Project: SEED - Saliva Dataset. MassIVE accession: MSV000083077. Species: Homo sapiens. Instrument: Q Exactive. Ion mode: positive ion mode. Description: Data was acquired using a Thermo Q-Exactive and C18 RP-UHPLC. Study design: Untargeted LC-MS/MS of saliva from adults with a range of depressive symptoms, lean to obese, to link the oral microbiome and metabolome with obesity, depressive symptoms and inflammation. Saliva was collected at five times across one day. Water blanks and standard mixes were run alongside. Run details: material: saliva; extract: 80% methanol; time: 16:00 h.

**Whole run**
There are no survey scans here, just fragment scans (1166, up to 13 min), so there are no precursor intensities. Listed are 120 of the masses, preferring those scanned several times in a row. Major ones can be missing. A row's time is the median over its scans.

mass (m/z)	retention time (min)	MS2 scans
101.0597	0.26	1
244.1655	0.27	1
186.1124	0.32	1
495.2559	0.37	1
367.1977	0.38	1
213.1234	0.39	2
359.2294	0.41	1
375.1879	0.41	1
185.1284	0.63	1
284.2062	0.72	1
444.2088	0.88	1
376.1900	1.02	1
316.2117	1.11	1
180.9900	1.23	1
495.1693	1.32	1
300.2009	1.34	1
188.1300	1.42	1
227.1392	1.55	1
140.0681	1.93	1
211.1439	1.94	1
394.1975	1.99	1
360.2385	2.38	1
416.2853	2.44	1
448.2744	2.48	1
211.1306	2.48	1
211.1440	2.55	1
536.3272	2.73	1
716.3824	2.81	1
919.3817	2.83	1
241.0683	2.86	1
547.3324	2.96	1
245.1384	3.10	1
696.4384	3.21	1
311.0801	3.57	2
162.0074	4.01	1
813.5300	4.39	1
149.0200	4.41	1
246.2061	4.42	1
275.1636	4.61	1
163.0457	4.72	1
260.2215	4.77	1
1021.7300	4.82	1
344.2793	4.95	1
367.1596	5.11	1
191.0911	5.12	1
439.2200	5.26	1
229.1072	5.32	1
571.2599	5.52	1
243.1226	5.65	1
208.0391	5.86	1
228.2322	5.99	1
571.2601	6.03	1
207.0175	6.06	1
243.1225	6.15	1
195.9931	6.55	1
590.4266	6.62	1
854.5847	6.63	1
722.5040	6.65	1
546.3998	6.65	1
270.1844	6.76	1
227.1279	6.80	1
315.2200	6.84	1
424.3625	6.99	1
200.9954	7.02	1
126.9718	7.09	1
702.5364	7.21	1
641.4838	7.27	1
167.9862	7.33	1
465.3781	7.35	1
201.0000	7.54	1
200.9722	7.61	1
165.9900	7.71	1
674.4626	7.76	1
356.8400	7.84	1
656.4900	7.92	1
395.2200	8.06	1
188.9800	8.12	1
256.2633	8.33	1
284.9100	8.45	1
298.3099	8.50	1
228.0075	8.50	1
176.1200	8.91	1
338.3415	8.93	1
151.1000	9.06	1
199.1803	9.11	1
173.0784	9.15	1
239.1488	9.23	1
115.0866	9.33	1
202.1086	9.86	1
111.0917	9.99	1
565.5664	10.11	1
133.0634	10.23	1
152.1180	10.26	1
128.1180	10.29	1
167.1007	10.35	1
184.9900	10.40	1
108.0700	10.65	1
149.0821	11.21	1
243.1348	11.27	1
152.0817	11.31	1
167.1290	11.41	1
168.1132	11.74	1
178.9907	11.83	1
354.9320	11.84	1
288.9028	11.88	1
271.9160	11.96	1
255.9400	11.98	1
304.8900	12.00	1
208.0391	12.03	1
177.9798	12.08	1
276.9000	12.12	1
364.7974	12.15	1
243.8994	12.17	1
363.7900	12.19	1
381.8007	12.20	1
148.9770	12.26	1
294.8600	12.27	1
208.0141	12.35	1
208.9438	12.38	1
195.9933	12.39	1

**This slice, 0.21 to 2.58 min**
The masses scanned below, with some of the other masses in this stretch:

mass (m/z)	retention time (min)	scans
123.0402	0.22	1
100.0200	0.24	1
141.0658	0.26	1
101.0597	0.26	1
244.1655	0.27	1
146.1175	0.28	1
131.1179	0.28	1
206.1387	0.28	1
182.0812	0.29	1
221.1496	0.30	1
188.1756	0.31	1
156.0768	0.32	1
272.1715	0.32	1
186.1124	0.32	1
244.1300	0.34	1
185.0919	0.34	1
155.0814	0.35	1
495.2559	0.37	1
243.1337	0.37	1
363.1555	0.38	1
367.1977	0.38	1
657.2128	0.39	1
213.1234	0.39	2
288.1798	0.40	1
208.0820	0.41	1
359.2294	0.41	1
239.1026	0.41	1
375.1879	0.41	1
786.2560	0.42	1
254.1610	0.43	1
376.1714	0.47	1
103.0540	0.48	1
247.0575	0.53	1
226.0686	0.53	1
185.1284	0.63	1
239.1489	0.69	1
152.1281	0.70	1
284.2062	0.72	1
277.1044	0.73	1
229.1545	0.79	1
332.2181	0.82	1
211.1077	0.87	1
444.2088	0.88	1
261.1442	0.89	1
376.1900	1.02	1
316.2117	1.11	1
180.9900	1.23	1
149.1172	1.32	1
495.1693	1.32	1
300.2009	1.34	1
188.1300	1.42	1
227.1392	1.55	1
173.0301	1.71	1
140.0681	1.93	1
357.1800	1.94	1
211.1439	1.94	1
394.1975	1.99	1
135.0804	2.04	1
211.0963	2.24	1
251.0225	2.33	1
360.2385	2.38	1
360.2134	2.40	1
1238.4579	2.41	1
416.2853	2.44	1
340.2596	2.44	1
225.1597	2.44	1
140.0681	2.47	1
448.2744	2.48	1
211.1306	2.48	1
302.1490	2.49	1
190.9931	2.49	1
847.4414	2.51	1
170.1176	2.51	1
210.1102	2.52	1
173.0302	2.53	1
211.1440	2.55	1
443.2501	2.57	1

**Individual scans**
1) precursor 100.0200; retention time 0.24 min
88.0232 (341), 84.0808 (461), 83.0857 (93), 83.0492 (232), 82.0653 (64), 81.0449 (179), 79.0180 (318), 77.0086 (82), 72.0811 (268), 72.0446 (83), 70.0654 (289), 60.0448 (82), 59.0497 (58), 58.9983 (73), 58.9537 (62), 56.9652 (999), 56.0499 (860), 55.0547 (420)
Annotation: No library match. Formula: undetermined.

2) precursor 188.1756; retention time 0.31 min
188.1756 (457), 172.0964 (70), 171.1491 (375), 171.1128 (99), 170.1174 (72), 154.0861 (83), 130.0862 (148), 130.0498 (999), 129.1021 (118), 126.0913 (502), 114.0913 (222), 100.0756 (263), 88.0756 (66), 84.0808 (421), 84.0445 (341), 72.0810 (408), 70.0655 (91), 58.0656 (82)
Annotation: C9H22N3O+; most likely C9H21N3O as [M+H]+. No structure assigned.

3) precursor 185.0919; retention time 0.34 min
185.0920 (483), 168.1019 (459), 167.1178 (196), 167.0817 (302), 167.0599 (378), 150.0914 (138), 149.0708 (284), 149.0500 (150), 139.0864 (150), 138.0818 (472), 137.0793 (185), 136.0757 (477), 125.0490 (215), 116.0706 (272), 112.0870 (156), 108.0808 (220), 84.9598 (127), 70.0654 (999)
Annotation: C8H13N2O3+; most likely C8H12N2O3 as [M+H]+. No structure assigned.

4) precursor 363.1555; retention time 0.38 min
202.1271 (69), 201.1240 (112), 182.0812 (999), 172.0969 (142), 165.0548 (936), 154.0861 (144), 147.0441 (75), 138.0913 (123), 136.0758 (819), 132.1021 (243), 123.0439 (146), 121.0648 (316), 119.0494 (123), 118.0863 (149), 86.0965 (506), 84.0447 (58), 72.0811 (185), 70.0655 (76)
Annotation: Best ion formula, uncertain: C18H23N2O6+.

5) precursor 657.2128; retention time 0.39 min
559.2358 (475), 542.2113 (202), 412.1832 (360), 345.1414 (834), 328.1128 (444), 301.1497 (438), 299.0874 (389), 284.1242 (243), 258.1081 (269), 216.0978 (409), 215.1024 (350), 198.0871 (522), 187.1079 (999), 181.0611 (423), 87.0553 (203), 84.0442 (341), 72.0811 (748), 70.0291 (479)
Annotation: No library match. Candidate ion formulas, none certain: C22H38N6O15P+ 0.25. Neutral losses: H3PO4 to 559.2358. Low-mass fragments fit 87.0553 C3H7N2O+, 84.0442 C4H6NO+, 72.0811 C4H10N+, 70.0291 C3H4NO+. Commonly read as 84.0442 (glutamate or glutamine fragment), though other structures fit.

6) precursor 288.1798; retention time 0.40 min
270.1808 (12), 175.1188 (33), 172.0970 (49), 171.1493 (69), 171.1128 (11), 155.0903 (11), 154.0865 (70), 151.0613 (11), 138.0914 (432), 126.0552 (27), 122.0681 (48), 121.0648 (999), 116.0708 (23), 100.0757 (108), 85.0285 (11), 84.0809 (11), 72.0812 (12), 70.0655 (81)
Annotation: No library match. Candidate ion formulas, none certain: C14H26NO5+ 0.77. If right, neutral C14H25NO5, [M+H]+. Low-mass fragments fit 154.0865 C8H12NO2+, 138.0914 C8H12NO+, 100.0757 C5H10NO+, 70.0655 C4H8N+.

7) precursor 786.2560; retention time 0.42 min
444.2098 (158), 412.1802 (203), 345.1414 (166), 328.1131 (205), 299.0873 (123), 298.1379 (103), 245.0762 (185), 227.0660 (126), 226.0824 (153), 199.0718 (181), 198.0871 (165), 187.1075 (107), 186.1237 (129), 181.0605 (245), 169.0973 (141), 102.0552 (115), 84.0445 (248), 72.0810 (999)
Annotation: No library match. Formula: undetermined. Low-mass fragments fit 169.0973 C8H13N2O2+, 102.0552 C4H8NO2+, 84.0445 C4H6NO+, 72.0810 C4H10N+. Commonly read as 84.0445 (glutamate or glutamine fragment), though other structures fit.

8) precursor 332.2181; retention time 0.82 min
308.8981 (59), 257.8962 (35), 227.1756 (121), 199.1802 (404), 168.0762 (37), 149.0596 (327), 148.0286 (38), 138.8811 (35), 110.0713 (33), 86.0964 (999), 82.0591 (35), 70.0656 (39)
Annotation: C15H30N3O5+; most likely C15H29N3O5 as [M+H]+. No structure assigned.

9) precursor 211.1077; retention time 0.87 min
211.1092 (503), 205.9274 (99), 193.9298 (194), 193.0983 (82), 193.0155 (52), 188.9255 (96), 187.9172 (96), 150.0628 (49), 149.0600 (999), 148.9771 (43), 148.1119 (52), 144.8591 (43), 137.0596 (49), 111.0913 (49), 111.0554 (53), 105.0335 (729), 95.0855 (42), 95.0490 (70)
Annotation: Composition C10H15N2O3+; not identified further. This scan alone may not settle the call.

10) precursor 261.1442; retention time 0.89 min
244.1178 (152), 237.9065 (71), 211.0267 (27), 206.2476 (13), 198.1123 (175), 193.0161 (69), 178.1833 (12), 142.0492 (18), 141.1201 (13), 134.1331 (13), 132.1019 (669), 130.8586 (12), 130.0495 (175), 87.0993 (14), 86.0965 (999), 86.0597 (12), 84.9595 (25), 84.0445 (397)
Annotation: Level 2: gamma-Glutamylleucine | C11H20N2O5 | [M+H]+ | CC(C)CC(N=C(O)CCC(N)C(=O)O)C(=O)O A positional isomer or stereoisomer could give the same spectrum.

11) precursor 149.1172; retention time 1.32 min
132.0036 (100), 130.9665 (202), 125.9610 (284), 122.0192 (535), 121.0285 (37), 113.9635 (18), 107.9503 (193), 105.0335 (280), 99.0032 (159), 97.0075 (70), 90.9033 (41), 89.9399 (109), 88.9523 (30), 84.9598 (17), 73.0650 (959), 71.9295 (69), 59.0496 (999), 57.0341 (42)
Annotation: C7H17O3+; most likely C7H16O3 as [M+H]+. No structure assigned.

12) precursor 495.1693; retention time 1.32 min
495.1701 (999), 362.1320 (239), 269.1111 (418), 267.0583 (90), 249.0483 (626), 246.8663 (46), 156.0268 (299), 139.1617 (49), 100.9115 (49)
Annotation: C19H28N4NaO10+; most likely C19H28N4O10 as [M+Na]+. No structure assigned.
Ranked candidates for C19H28N4O10 [M+Na]+: CC(C)CC(NC(=O)C(CC(=O)O)NC(=O)C1CCC(=O)N1)C(=O)NC(CC(=O)O)C(=O)O (in silico): 9%; CCC(C)C(NC(=O)C(CC(=O)O)NC(=O)C1CCC(=O)N1)C(=O)NC(CC(=O)O)C(=O)O (in silico): 3%; other: 88%

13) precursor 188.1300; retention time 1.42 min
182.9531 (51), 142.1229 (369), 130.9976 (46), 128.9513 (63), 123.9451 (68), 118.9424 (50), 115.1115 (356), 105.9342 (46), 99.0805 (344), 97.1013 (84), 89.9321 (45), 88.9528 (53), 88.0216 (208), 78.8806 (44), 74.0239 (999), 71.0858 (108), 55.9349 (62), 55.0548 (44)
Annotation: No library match. Formula: undetermined. Low-mass fragments fit 142.1229 C8H16NO+, 99.0805 C6H11O+, 97.1013 C7H13+, 74.0239 C2H4NO2+, 71.0858 C5H11+.

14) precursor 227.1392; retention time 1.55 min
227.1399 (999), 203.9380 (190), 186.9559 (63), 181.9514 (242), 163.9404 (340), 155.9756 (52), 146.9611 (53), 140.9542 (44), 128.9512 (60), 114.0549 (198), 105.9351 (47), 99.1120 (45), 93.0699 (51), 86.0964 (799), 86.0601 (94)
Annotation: Best ion formula, uncertain: C11H19N2O3+. This spectrum alone may not be enough to confirm it.

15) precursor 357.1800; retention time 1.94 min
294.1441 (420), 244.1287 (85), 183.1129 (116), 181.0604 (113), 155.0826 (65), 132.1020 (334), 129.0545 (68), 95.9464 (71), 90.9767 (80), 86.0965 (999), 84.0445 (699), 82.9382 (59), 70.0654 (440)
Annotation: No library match. Formula: undetermined. Low-mass fragments fit 132.1020 C6H14NO2+, 86.0965 C5H12N+, 84.0445 C4H6NO+, 70.0654 C4H8N+. Commonly read as 86.0965 (leucine or isoleucine immonium), 84.0445 (glutamate or glutamine fragment), 70.0654 (proline immonium), though other structures fit.

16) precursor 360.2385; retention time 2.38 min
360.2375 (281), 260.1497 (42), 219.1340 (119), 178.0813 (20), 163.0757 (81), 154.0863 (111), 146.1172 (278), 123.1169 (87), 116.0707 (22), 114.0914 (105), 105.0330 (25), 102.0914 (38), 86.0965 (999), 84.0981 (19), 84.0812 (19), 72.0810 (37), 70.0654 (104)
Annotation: C18H34NO6+; most likely C18H33NO6 as [M+H]+. No structure assigned. This scan alone may not settle the call.
Ranked candidates for C18H33NO6 [M+H]+: COC(=O)CCC(=O)OCCOCCN1C(C)(C)CC(O)CC1(C)C (in silico): 10%; COC(=O)CCC(=O)OC1CC(C)(C)N(OCC(C)(C)O)C(C)(C)C1: 6%; other: 84%

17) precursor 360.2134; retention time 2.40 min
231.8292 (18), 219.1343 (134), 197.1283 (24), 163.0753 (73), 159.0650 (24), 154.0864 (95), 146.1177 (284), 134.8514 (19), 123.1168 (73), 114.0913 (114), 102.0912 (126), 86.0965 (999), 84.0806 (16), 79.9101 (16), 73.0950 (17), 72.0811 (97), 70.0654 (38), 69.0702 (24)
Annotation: C16H30N3O6+; most likely C16H29N3O6 as [M+H]+. No structure assigned. This scan alone may not settle the call.

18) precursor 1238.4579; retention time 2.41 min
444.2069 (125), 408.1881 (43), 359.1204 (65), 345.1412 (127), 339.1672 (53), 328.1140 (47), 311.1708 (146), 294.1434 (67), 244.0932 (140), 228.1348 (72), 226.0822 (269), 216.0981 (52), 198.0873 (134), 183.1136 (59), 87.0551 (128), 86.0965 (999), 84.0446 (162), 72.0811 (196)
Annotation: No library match. Formula: undetermined. Low-mass fragments fit 87.0551 C3H7N2O+, 86.0965 C5H12N+, 84.0446 C4H6NO+, 72.0811 C4H10N+. Commonly read as 86.0965 (leucine or isoleucine immonium), 84.0446 (glutamate or glutamine fragment), though other structures fit.

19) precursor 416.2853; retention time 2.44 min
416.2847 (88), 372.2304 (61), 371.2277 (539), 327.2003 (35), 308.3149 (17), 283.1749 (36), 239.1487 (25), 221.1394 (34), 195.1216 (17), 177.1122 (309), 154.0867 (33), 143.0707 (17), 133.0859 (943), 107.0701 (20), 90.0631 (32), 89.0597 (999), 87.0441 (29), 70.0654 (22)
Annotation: C18H42NO9+; most likely C18H38O9 as [M+NH4]+. No structure assigned.
Ranked candidates for C18H38O9 [M+NH4]+: 3,6,9,12,15,18,21,24-octaoxahexacosan-1-ol, CCOCCOCCOCCOCCOCCOCCOCCOCCO: 41%; other: 59%

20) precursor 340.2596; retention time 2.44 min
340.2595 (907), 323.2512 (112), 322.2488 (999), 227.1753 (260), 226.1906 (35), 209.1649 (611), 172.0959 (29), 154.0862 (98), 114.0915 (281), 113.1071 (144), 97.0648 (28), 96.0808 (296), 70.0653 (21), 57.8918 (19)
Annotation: [M+H]+ of C18H33N3O3, probably O=C1CCCCCNC(=O)CCCCCNC(=O)CCCCCN1.
Ranked candidates for C18H33N3O3 [M+H]+: O=C1CCCCCNC(=O)CCCCCNC(=O)CCCCCN1: 74%; other: 26%

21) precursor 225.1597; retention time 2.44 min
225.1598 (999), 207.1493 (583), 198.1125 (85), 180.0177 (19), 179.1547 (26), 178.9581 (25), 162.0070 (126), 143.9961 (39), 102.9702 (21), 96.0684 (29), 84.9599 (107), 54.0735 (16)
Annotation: C12H21N2O2+; most likely C12H20N2O2 as [M+H]+. No structure assigned.

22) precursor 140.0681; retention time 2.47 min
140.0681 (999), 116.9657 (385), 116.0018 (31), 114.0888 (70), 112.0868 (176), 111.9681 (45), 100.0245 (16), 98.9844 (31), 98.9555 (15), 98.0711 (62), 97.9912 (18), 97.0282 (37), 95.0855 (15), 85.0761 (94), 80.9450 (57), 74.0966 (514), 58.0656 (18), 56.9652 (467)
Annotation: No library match. Formula: undetermined. Low-mass fragments fit 98.0711 C4H8N3+.

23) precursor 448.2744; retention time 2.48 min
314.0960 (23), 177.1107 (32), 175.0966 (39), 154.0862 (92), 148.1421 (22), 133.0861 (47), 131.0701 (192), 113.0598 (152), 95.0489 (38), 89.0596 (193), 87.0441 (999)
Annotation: Best ion formula, uncertain: C18H42NO11+.

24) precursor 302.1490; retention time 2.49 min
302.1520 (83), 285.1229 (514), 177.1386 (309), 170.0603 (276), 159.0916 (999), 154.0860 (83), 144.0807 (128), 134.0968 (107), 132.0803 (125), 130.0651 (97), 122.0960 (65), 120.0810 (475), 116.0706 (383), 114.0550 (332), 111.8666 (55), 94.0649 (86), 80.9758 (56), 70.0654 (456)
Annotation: Likely trp-pro, NC(Cc1c[nH]c2ccccc12)C(=O)N1CCCC1C(=O)O or a close isomer (C16H19N3O3, [M+H]+). Class: Carboxylic acids and derivatives.

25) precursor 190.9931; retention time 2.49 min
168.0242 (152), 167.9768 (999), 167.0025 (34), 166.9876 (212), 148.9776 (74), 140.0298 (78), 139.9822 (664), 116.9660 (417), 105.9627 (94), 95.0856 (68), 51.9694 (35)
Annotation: Likely inorganic or metal-containing ion.

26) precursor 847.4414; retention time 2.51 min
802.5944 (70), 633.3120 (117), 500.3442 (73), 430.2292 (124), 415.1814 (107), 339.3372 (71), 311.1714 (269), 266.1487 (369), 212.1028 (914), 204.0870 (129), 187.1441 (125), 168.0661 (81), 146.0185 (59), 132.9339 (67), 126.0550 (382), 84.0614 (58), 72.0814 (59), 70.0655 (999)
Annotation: C36H63N8O15+; most likely C36H62N8O15 as [M+H]+. No structure assigned.

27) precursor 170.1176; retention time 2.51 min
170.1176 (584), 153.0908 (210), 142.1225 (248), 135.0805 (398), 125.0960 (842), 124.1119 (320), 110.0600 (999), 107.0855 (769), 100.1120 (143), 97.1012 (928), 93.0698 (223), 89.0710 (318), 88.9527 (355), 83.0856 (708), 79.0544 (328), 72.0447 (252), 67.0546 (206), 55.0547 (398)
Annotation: Composition C9H16NO2+; not identified further.

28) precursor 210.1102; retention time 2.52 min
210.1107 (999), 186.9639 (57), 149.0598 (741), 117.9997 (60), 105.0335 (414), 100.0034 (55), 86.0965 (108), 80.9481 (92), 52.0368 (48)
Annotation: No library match. Formula: undetermined. Low-mass fragments fit 86.0965 C5H12N+.

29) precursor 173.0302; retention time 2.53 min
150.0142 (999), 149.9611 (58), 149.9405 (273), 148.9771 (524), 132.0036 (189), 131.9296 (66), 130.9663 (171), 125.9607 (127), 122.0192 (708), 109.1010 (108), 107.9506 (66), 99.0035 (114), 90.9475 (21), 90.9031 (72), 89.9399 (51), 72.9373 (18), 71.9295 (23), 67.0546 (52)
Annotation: Likely inorganic or metal-containing ion.

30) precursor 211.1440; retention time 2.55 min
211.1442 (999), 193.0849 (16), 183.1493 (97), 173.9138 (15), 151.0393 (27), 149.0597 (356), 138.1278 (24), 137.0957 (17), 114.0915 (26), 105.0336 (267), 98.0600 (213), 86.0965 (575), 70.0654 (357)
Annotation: [M+H]+ of C11H18N2O2. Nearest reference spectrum Cyclo(proline-leucine), CC(C)CC1N=C(O)C2CCCN2C1=O; the fit is partial, so an isomer is as likely.

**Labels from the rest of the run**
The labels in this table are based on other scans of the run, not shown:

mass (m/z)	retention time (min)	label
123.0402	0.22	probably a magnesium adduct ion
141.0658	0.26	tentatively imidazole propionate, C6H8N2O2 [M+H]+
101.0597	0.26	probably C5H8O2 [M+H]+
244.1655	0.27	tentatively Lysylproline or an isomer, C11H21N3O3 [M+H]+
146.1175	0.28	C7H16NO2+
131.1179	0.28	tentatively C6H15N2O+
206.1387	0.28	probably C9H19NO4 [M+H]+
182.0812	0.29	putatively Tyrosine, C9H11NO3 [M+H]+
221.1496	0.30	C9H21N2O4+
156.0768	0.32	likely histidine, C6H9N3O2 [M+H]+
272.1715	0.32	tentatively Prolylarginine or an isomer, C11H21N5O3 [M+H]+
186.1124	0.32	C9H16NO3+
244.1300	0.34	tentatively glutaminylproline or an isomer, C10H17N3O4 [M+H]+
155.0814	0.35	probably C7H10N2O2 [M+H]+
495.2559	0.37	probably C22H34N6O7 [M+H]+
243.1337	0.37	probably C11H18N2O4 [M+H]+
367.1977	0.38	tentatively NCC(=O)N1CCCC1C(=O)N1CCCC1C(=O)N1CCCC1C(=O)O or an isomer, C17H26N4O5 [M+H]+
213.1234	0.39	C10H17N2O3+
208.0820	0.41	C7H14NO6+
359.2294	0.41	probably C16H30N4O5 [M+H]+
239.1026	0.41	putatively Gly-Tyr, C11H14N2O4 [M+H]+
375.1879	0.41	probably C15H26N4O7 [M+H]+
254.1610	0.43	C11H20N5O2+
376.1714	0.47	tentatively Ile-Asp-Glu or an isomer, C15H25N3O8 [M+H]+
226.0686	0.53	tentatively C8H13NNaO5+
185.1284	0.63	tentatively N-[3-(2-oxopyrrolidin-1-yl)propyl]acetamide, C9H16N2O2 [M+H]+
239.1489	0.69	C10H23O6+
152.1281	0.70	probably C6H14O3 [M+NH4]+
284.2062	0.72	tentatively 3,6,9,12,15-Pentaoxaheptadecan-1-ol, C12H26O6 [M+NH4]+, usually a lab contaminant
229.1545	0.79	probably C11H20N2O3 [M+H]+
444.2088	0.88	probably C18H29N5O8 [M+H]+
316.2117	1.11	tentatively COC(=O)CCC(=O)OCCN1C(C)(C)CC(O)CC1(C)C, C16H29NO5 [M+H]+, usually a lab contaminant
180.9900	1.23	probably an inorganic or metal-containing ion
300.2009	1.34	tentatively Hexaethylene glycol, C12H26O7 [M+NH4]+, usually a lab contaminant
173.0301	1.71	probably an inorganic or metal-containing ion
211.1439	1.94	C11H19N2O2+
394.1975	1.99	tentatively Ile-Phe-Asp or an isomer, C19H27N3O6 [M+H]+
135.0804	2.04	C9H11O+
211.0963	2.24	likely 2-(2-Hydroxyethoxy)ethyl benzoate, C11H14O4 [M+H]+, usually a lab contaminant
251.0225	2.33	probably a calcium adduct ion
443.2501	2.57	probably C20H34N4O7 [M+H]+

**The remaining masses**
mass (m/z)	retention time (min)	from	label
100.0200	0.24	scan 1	unlabelled
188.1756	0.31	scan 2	probably C9H21N3O [M+H]+
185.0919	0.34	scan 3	probably C8H12N2O3 [M+H]+
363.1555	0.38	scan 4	tentatively C18H23N2O6+
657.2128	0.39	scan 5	unlabelled
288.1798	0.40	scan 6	unlabelled
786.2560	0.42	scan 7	unlabelled
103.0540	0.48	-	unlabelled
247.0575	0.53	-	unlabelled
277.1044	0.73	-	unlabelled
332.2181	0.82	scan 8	probably C15H29N3O5 [M+H]+
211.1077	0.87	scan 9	probably C10H15N2O3+
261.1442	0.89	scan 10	putatively gamma-Glutamylleucine or an isomer, C11H20N2O5 [M+H]+
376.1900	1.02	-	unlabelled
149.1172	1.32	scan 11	probably C7H16O3 [M+H]+
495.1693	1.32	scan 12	probably C19H28N4O10 [M+Na]+
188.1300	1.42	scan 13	unlabelled
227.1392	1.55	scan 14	tentatively C11H19N2O3+
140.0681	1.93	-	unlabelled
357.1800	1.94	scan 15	unlabelled
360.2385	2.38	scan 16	probably C18H33NO6 [M+H]+
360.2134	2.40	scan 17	probably C16H29N3O6 [M+H]+
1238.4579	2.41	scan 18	unlabelled
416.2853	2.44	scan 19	probably C18H38O9 [M+NH4]+
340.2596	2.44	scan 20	likely O=C1CCCCCNC(=O)CCCCCNC(=O)CCCCCN1, C18H33N3O3 [M+H]+, usually a lab contaminant
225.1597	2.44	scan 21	probably C12H20N2O2 [M+H]+
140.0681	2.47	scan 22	unlabelled
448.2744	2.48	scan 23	tentatively C18H42NO11+
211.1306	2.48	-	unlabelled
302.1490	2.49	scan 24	likely trp-pro or an isomer, C16H19N3O3 [M+H]+
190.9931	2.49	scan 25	probably an inorganic or metal-containing ion
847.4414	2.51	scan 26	probably C36H62N8O15 [M+H]+
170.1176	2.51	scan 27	C9H16NO2+
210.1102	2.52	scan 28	unlabelled
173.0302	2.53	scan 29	probably an inorganic or metal-containing ion
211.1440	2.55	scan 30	tentatively Cyclo(proline-leucine) or an isomer, C11H18N2O2 [M+H]+